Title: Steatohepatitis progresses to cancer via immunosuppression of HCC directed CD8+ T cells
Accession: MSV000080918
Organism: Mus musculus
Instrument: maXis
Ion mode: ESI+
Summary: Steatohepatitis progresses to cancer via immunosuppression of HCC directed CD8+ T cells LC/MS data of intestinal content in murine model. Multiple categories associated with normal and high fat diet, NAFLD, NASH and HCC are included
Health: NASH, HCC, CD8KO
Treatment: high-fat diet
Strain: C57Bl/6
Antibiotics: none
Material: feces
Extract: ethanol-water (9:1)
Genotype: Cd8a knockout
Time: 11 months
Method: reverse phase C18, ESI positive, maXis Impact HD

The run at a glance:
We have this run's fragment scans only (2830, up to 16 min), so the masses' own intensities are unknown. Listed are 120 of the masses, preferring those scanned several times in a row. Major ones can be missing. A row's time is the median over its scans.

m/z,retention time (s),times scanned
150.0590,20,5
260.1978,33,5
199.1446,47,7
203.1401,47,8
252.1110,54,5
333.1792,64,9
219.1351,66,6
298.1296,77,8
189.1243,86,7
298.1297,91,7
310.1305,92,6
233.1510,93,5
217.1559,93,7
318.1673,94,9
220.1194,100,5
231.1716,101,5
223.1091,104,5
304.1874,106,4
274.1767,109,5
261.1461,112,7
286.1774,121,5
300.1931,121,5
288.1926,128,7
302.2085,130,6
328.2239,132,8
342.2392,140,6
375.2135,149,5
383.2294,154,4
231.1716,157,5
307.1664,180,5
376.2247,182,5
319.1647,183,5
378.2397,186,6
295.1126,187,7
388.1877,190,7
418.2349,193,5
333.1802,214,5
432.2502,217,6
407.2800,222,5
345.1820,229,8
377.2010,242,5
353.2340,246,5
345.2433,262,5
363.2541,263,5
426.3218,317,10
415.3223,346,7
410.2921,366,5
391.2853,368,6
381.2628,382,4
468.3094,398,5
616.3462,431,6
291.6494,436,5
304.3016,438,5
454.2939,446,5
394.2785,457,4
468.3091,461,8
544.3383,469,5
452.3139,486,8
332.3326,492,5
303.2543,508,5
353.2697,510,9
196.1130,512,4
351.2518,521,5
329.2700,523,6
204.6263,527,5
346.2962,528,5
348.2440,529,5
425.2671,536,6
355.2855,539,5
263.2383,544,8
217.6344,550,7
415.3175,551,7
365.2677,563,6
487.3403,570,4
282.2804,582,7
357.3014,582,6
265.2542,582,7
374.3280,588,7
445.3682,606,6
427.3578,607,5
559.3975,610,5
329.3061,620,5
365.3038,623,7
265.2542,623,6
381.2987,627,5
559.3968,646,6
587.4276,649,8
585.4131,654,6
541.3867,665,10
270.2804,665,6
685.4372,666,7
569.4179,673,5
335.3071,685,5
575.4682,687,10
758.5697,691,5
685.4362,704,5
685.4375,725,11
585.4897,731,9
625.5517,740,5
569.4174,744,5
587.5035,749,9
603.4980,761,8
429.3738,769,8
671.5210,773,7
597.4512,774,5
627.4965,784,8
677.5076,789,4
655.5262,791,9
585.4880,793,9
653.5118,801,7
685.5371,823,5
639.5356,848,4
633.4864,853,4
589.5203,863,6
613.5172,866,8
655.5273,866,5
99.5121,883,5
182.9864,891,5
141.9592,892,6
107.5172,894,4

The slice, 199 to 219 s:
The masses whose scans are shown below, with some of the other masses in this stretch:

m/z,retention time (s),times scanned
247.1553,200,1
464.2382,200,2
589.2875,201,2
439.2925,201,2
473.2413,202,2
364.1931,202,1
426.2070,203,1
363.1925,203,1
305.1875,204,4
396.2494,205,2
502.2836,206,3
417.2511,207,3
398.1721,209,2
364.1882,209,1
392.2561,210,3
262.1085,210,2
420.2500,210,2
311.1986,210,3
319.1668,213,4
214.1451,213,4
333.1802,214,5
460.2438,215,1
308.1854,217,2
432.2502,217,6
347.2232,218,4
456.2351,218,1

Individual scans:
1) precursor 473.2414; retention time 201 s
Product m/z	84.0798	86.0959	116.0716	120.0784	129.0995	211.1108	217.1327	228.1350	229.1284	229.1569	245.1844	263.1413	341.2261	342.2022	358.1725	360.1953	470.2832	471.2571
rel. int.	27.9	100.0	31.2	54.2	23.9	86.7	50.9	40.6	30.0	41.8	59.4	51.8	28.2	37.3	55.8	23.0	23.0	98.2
By mass alone: 116.0716 C5H10NO2+, 86.0959 C5H12N+. Possible markers: 86.0959 (leucine or isoleucine immonium).

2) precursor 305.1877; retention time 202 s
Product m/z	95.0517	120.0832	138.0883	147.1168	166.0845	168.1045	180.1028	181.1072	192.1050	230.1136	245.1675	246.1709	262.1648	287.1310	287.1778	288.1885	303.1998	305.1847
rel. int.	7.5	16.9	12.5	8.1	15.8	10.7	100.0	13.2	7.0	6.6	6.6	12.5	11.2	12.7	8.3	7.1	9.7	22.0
Best ion formula, uncertain: C17H25N2O3+. This scan alone may not settle the call.

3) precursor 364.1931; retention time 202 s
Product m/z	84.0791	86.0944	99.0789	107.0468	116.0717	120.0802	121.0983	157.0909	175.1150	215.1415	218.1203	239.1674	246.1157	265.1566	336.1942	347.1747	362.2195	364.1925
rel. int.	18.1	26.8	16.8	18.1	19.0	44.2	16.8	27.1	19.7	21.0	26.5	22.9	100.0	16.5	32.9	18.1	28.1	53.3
By mass alone: 116.0717 C5H10NO2+.

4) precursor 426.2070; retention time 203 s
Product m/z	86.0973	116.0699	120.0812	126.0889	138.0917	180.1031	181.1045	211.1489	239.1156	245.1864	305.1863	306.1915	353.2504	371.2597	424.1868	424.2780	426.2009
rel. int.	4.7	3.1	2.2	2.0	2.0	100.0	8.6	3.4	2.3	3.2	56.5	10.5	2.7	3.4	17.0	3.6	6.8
Candidate ion formulas, none certain: C20H32N3O5S+, score 0.11.

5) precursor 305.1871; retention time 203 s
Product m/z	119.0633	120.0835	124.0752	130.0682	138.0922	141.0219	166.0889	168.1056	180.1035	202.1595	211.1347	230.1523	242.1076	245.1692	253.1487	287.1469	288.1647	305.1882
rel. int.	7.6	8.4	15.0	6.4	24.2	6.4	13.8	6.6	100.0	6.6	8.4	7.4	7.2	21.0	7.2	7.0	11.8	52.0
Ion C17H25N2O3+, likely [M+H]+ of C17H24N2O3; structure open.
Peak formulas, by exact mass:
  124.0752 C7H10NO+
  138.0922 C8H12NO+
  180.1035 C10H14NO2+
  202.1595 C14H20N+
  211.1347 C12H19O3+ (loss of C5H6N2)
  305.1882 precursor

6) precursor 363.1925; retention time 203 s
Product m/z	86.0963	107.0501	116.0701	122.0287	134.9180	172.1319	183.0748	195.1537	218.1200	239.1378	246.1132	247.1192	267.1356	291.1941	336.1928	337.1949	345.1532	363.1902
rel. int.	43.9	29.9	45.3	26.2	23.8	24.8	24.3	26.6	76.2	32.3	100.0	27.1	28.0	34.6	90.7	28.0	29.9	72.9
Best ion formula, uncertain: C19H27N2O5+.

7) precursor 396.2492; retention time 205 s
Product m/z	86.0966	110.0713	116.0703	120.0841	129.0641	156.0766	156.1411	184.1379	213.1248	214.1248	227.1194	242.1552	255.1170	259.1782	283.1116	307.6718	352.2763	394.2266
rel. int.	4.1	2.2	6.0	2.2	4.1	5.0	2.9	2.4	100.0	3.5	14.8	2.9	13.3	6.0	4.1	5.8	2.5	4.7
Ion C20H34N3O5+, likely [M+H]+ of C20H33N3O5; structure open. Likely class: Polypeptides. This scan alone may not settle the call.
Candidates for C20H33N3O5 [M+H]+, with the chance of each:
  CCCC(=O)NC(C(=O)N1CCCC1C(=O)N1CCCC1C(=O)O)C(C)CC (in silico) 0.13
  not listed 0.87
Peak formulas, by exact mass:
  86.0966 C5H12N+
  116.0703 C5H10NO2+
  156.0766 C6H10N3O2+
  213.1248 C10H17N2O3+

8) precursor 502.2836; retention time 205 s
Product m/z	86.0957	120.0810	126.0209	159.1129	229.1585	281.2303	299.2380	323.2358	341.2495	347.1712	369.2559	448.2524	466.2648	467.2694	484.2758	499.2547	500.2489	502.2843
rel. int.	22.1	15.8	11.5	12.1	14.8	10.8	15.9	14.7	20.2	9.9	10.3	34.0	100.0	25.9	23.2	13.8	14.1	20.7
Tentatively CC(CC(=O)NCCS(=O)(=O)O)C1CCC2C3C(O)CC4CC(O)CCC4(C)C3CC(O)C12C or a related isomer (C25H43NO7S, [M+H]+).
Candidates for C25H43NO7S [M+H]+, with the chance of each:
  CC(CC(=O)NCCS(=O)(=O)O)C1CCC2C3C(O)CC4CC(O)CCC4(C)C3CC(O)C12C 0.14
  not listed 0.86
Peak formulas, by exact mass:
  86.0957 C5H12N+
  120.0810 C8H10N+
  229.1585 C16H21O+
  281.2303 C18H33S+
  299.2380 C21H31O+
  323.2358 C23H31O+
  448.2524 C25H38NO4S+ (loss of 3 H2O)
  466.2648 C25H40NO5S+ (loss of 2 H2O)
  484.2758 C25H42NO6S+ (loss of H2O)
  502.2843 precursor

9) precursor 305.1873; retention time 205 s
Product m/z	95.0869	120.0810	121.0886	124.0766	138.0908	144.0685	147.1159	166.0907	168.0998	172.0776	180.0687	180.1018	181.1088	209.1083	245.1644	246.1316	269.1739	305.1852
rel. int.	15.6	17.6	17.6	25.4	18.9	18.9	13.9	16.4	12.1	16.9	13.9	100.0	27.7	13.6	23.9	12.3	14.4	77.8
Best ion formula, uncertain: C17H25N2O3+. This scan alone may not settle the call.
Peak formulas, by exact mass:
  95.0869 C7H11+
  120.0810 C8H10N+
  121.0886 C8H11N+•
  124.0766 C7H10NO+
  138.0908 C8H12NO+
  144.0685 C9H8N2+•
  172.0776 C11H10NO+
  180.1018 C10H14NO2+
  209.1083 C14H13N2+
  245.1644 C15H21N2O+ (loss of C2H4O2)
  305.1852 precursor

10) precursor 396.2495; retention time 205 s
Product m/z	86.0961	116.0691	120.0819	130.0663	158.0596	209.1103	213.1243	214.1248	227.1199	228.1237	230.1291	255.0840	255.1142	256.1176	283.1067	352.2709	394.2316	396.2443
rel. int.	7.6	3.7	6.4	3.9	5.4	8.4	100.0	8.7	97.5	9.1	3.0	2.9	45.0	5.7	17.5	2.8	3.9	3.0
Ion C20H34N3O5+, likely [M+H]+ of C20H33N3O5; structure open. Much of the strong signal is not assigned to this ion.

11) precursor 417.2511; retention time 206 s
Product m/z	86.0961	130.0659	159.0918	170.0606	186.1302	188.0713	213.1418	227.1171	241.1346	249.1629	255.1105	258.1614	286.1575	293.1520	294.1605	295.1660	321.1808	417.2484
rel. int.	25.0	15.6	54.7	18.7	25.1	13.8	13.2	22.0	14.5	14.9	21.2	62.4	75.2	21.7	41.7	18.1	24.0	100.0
Ion C22H33N4O4+, likely [M+H]+ of C22H32N4O4; structure open.
Candidates for C22H32N4O4 [M+H]+, with the chance of each:
  CC(C)CC(NC(=O)C(NC(=O)C(N)Cc1c[nH]c2ccccc12)C(C)C)C(=O)O 0.14
  CCC(C)C(NC(=O)C(NC(=O)C(N)Cc1c[nH]c2ccccc12)C(C)C)C(=O)O 0.10
  not listed 0.76
Peak formulas, by exact mass:
  86.0961 C5H12N+
  130.0659 C9H8N+
  159.0918 C10H11N2+
  170.0606 C11H8NO+
  188.0713 C11H10NO2+
  227.1171 C14H15N2O+
  241.1346 C15H17N2O+
  249.1629 C19H21+
  255.1105 C10H15N4O4+
  258.1614 C15H20N3O+
  293.1520 C15H21N2O4+
  321.1808 C17H25N2O4+ (loss of C5H8N2)
  417.2484 precursor

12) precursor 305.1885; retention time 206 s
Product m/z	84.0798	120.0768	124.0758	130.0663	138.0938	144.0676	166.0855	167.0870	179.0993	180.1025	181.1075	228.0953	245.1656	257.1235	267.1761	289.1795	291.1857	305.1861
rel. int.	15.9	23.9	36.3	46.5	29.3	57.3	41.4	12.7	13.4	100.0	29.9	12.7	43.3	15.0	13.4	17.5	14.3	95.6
Best ion formula, uncertain: C17H25N2O3+. This scan alone may not settle the call.
Peak formulas, by exact mass:
  124.0758 C7H10NO+
  130.0663 C9H8N+
  144.0676 C9H8N2+•
  166.0855 C9H12NO2+
  180.1025 C10H14NO2+
  245.1656 C15H21N2O+ (loss of C2H4O2)
  305.1861 precursor

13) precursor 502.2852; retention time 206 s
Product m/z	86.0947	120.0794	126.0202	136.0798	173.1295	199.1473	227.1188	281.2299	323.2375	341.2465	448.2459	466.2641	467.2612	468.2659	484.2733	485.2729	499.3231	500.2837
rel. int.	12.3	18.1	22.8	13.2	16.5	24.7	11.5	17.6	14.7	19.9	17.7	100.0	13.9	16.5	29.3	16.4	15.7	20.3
Tentatively CC(CC(=O)NCCS(=O)(=O)O)C1CCC2C3C(O)CC4CC(O)CCC4(C)C3CC(O)C12C or a related isomer (C25H43NO7S, [M+H]+).
Candidates for C25H43NO7S [M+H]+, with the chance of each:
  CC(CC(=O)NCCS(=O)(=O)O)C1CCC2C3C(O)CC4CC(O)CCC4(C)C3CC(O)C12C 0.14
  CC12CCC(O)CC1CC(O)C1C2CC(O)C2(C)C(CCCC(=O)NCCS(=O)(=O)O)CCC12 0.05
  not listed 0.81
Peak formulas, by exact mass:
  136.0798 C5H14NOS+
  199.1473 C15H19+
  281.2299 C18H33S+
  323.2375 C23H31O+
  341.2465 C23H33O2+
  466.2641 C25H40NO5S+ (loss of 2 H2O)
  484.2733 C25H42NO6S+ (loss of H2O)

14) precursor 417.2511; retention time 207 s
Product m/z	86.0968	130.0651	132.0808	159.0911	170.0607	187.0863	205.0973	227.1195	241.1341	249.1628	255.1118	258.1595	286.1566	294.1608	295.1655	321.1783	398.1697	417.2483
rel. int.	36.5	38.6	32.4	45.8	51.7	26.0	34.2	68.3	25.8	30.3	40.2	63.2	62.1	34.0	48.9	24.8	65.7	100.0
Best ion formula, uncertain: C22H33N4O4+. This scan alone may not settle the call.
Candidates for C22H32N4O4 [M+H]+, with the chance of each:
  CCC(C)C(NC(=O)C(Cc1c[nH]c2ccccc12)NC(=O)C(N)C(C)C)C(=O)O 0.11
  CC(C)CC(NC(=O)C(NC(=O)C(N)Cc1c[nH]c2ccccc12)C(C)C)C(=O)O 0.11
  CCC(C)C(NC(=O)C(NC(=O)C(N)Cc1c[nH]c2ccccc12)C(C)C)C(=O)O 0.04
  not listed 0.74
Peak formulas, by exact mass:
  86.0968 C5H12N+
  130.0651 C9H8N+
  132.0808 C9H10N+
  159.0911 C10H11N2+
  170.0607 C11H8NO+
  187.0863 C11H11N2O+
  205.0973 C11H13N2O2+
  227.1195 C14H15N2O+
  241.1341 C15H17N2O+
  249.1628 C19H21+
  255.1118 C15H15N2O2+
  258.1595 C15H20N3O+
  286.1566 C16H20N3O2+
  294.1608 C20H22O2+•
  295.1655 C15H23N2O4+
  417.2483 precursor

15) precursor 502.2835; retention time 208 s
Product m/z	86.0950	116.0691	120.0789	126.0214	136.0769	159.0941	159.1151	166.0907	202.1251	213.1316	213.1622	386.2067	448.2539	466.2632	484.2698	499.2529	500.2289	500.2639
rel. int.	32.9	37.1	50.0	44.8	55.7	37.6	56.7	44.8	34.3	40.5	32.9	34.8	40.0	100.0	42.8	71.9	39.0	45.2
Best ion formula, uncertain: C25H44NO7S+. This scan alone may not settle the call.

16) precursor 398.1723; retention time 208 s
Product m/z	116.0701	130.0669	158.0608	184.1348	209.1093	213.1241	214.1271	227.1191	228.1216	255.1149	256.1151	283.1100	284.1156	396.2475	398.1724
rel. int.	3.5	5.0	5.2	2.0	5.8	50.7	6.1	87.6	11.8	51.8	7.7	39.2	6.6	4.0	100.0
Ion C21H24N3O5+, likely [M+H]+ of C21H23N3O5; structure open.
Candidates for C21H23N3O5 [M+H]+, with the chance of each:
  O=C(Cc1c[nH]c2ccccc12)C(=O)N1CCCC1C(=O)N1CCCC1C(=O)O (in silico) 0.21
  not listed 0.79
Peak formulas, by exact mass:
  116.0701 C5H10NO2+
  158.0608 C10H8NO+
  209.1093 C14H13N2+
  213.1241 C10H17N2O3+
  227.1191 C14H15N2O+
  255.1149 C15H15N2O2+
  283.1100 C16H15N2O3+
  398.1724 precursor

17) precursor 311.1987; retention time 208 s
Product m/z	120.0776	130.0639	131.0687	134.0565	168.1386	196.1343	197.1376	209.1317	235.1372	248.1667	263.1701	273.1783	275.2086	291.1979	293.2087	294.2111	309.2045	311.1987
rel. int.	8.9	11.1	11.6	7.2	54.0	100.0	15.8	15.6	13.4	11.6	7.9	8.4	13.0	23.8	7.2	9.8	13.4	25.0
Ion C16H27N2O4+, likely [M+H]+ of C16H26N2O4; structure open. This scan alone may not settle the call.
Peak formulas, by exact mass:
  168.1386 C10H18NO+
  196.1343 C11H18NO2+
  248.1667 C15H22NO2+ (loss of CH5NO2)
  311.1987 precursor

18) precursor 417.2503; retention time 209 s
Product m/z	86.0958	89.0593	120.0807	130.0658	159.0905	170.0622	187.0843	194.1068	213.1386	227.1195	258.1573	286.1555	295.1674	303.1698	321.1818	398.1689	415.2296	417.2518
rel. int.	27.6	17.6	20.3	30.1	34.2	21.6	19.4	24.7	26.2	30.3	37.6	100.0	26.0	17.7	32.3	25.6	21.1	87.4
Ion C22H33N4O4+, likely [M+H]+ of C22H32N4O4; structure open.
Candidates for C22H32N4O4 [M+H]+, with the chance of each:
  CC(C)CC(NC(=O)C(NC(=O)C(N)Cc1c[nH]c2ccccc12)C(C)C)C(=O)O 0.14
  CCC(C)C(NC(=O)C(Cc1c[nH]c2ccccc12)NC(=O)C(N)C(C)C)C(=O)O 0.10
  CCC(C)C(NC(=O)C(NC(=O)C(N)Cc1c[nH]c2ccccc12)C(C)C)C(=O)O 0.09
  CC(C)CC(NC(=O)C(Cc1c[nH]c2ccccc12)NC(=O)C(N)C(C)C)C(=O)O 0.07
  not listed 0.60
Peak formulas, by exact mass:
  86.0958 C5H12N+
  120.0807 C8H10N+
  130.0658 C9H8N+
  194.1068 C10H14N2O2+•
  213.1386 C14H17N2+
  227.1195 C14H15N2O+
  286.1555 C16H20N3O2+
  295.1674 C15H23N2O4+
  303.1698 C17H23N2O3+
  321.1818 C17H25N2O4+ (loss of C5H8N2)
  417.2518 precursor

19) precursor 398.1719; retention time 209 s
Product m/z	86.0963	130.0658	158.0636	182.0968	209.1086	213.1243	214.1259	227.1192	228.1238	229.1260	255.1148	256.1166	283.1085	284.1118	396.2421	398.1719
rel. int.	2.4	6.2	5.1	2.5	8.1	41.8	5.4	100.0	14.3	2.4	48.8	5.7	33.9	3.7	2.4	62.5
Ion C21H24N3O5+, likely [M+H]+ of C21H23N3O5; structure open.
Candidates for C21H23N3O5 [M+H]+, with the chance of each:
  O=C(Cc1c[nH]c2ccccc12)C(=O)N1CCCC1C(=O)N1CCCC1C(=O)O (in silico) 0.21
  not listed 0.79
Peak formulas, by exact mass:
  130.0658 C9H8N+
  209.1086 C14H13N2+
  213.1243 C10H17N2O3+
  227.1192 C14H15N2O+
  255.1148 C15H15N2O2+
  283.1085 C16H15N2O3+
  398.1719 precursor

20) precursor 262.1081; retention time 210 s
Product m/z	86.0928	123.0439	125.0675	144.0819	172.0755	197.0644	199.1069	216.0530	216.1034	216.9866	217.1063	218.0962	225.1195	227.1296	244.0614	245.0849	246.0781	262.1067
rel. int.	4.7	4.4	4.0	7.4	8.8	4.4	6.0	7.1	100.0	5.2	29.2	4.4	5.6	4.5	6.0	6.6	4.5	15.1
Ion C14H16NO4+, likely [M+H]+ of C14H15NO4; structure open.
Peak formulas, by exact mass:
  123.0439 C7H7O2+
  144.0819 C10H10N+
  172.0755 C11H10NO+ (loss of C3H6O3)
  216.1034 C13H14NO2+ (loss of CH2O2)
  246.0781 C13H12NO4+ (loss of CH4)
  262.1067 precursor

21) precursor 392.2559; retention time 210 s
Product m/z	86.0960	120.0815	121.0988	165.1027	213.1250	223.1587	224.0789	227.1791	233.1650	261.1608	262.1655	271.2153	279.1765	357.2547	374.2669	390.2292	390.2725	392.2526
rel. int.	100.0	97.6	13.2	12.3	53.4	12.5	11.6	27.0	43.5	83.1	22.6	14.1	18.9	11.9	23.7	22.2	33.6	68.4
Best ion formula, uncertain: C21H34N3O4+.
Candidates for C21H33N3O4 [M+H]+, with the chance of each:
  Ile-Phe-Ile, CCC(C)C(N)C(=O)NC(Cc1ccccc1)C(=O)NC(C(=O)O)C(C)CC 0.09
  Ile-Phe-Leu, CCC(C)C(N)C(=O)NC(Cc1ccccc1)C(=O)NC(CC(C)C)C(=O)O 0.08
  Leu-Phe-Ile, CCC(C)C(NC(=O)C(Cc1ccccc1)NC(=O)C(N)CC(C)C)C(=O)O 0.07
  Leu-Phe-Leu, CC(C)CC(N)C(=O)NC(Cc1ccccc1)C(=O)NC(CC(C)C)C(=O)O 0.06
  Phe-Ile-Leu, CCC(C)C(NC(=O)C(N)Cc1ccccc1)C(=O)NC(CC(C)C)C(=O)O 0.04
  not listed 0.66
Peak formulas, by exact mass:
  86.0960 C5H12N+
  120.0815 C8H10N+
  121.0988 C4H13N2O2+
  165.1027 C9H13N2O+
  213.1250 C10H17N2O3+
  223.1587 C13H21NO2+•
  224.0789 C10H12N2O4+•
  227.1791 C17H23+
  233.1650 C14H21N2O+
  261.1608 C15H21N2O2+
  279.1765 C20H23O+
  392.2526 precursor

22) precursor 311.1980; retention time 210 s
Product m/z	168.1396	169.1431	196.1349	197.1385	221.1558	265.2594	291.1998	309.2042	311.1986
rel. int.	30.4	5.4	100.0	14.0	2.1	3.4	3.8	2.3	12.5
Ion C16H27N2O4+, likely [M+H]+ of C16H26N2O4; structure open. Likely class: Carboxylic acids and derivatives.
Candidates for C16H26N2O4 [M+H]+, with the chance of each:
  CC(C)(C)CC(=O)N1CCCC1C(=O)N1CCC(C(=O)O)C1 0.13
  CCCCCC(=O)N1CCCC1C(=O)N1CCCC1C(=O)O (in silico) 0.06
  not listed 0.81
Peak formulas, by exact mass:
  168.1396 C10H18NO+
  196.1349 C11H18NO2+
  311.1986 precursor

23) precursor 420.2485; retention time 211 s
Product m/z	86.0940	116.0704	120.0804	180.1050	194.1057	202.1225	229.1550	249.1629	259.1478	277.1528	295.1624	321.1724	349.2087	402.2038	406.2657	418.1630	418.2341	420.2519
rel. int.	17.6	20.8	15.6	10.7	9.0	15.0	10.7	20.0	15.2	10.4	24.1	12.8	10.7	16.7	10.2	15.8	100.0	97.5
By mass alone: 116.0704 C5H10NO2+.

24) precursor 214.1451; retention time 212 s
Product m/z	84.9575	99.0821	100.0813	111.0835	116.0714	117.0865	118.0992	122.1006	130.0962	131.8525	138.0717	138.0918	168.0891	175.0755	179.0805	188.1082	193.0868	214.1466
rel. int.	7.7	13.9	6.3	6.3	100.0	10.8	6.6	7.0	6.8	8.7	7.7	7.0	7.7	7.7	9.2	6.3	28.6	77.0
Candidate ion formulas, none certain: C11H20NO3+, score 0.22. By mass alone: 116.0714 C5H10NO2+.

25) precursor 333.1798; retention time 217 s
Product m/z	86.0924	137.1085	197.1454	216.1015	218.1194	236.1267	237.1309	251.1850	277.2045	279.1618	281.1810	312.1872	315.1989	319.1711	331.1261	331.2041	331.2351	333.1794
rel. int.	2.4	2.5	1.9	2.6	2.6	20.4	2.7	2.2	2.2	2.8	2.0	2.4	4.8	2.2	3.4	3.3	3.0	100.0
Appears at about the same time as scan 17, and together they fit one molecule, C16H26N2O4, as [M+H]+ there and [M+Na]+ here. The ion is then C16H26N2NaO4+.
Peak formulas, by exact mass:
  137.1085 C8H13N2+
  218.1194 C13H16NO2+
  236.1267 C11H19NNaO3+ (loss of C5H7NO)
  279.1618 C16H23O4+ (loss of H3N2Na)
  333.1794 precursor

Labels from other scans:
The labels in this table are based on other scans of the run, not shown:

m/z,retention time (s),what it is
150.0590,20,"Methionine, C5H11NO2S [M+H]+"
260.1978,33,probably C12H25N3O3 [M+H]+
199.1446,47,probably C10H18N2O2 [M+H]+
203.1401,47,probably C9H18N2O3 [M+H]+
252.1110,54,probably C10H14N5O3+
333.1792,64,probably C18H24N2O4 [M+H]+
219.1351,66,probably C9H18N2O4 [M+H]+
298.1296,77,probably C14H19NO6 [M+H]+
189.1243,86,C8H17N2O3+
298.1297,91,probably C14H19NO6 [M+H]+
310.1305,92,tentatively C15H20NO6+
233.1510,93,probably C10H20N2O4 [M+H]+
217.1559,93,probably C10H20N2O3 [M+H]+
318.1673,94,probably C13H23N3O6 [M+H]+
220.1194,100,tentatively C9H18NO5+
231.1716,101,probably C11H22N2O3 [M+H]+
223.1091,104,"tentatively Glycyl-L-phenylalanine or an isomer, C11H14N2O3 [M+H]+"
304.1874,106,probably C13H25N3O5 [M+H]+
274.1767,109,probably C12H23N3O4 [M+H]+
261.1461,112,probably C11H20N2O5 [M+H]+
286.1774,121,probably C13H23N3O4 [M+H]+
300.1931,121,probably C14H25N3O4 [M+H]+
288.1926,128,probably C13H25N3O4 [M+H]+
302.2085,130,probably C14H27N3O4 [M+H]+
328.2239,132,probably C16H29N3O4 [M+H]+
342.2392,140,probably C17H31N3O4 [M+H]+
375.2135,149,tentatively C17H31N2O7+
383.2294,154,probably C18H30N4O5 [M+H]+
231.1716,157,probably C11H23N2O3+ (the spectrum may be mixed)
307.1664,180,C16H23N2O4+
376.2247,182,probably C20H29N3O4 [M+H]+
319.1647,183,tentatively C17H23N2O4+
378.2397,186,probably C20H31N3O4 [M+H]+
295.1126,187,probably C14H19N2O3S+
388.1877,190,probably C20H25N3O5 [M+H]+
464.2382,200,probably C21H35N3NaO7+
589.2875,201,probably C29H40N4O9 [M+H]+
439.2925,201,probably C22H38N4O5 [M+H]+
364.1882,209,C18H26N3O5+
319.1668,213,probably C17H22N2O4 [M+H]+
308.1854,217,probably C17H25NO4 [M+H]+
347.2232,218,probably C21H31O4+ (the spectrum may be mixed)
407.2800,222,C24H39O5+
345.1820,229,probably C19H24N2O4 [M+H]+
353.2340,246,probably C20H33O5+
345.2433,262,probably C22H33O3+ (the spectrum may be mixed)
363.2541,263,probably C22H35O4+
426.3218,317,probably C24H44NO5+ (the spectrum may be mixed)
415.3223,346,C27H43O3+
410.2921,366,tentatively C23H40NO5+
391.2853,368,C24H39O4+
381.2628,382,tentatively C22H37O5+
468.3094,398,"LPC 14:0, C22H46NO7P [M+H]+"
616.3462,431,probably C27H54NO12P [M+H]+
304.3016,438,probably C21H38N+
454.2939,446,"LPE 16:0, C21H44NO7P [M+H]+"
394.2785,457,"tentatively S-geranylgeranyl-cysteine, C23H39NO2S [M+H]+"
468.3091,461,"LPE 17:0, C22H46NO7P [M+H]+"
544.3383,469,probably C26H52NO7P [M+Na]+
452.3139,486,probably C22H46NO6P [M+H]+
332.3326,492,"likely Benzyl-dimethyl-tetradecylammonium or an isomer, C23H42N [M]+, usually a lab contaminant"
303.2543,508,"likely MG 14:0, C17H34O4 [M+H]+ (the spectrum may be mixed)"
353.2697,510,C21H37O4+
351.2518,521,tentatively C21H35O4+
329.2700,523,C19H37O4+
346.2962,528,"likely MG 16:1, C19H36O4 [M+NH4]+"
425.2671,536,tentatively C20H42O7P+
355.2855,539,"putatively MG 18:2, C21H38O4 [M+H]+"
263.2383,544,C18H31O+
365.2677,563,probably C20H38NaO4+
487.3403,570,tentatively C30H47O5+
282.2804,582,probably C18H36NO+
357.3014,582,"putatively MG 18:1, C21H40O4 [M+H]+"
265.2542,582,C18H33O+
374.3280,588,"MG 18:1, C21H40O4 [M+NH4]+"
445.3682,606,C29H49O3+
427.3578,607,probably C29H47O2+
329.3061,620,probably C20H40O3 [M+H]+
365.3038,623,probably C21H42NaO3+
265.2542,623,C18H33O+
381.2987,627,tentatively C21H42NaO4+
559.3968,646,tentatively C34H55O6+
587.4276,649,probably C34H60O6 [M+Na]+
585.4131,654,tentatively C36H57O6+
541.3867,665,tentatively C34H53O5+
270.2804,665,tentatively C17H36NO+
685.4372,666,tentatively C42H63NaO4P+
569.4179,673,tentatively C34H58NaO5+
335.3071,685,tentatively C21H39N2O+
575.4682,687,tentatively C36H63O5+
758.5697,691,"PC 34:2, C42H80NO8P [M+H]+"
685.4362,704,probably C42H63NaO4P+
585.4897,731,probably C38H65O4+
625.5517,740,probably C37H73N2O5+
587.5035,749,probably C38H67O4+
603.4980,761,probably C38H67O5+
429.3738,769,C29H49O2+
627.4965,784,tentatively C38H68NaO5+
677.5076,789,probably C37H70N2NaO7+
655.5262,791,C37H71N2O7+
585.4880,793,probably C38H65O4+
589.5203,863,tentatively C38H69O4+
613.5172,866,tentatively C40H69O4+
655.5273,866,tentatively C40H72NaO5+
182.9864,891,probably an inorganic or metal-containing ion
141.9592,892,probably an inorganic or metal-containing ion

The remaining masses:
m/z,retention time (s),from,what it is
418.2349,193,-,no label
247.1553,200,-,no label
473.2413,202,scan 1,no label
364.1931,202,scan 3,no label
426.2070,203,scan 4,no label
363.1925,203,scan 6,tentatively C19H27N2O5+
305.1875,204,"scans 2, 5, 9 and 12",probably C17H24N2O3 [M+H]+
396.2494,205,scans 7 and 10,probably C20H33N3O5 [M+H]+
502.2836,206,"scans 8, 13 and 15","tentatively CC(CC(=O)NCCS(=O)(=O)O)C1CCC2C3C(O)CC4CC(O)CCC4(C)C3CC(O)C12C or an isomer, C25H43NO7S [M+H]+"
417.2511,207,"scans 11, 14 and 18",probably C22H32N4O4 [M+H]+
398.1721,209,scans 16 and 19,probably C21H23N3O5 [M+H]+
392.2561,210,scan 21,tentatively C21H34N3O4+
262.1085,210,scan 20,probably C14H15NO4 [M+H]+
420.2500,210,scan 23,no label
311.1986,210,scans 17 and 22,probably C16H26N2O4 [M+H]+
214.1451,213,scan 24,no label
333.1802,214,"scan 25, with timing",probably [M+Na]+ of the molecule that gives 311.1986 (C16H26N2O4)
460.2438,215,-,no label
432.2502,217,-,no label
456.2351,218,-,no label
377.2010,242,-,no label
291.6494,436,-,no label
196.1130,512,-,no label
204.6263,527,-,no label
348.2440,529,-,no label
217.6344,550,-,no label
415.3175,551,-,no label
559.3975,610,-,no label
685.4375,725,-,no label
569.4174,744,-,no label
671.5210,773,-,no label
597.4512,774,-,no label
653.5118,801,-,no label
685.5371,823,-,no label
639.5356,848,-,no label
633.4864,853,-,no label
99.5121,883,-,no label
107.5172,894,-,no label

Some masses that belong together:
- At 210 s, 2 masses probably come from one molecule, C16H26N2O4: 311.1986 [M+H]+ and 333.1802 [M+Na]+.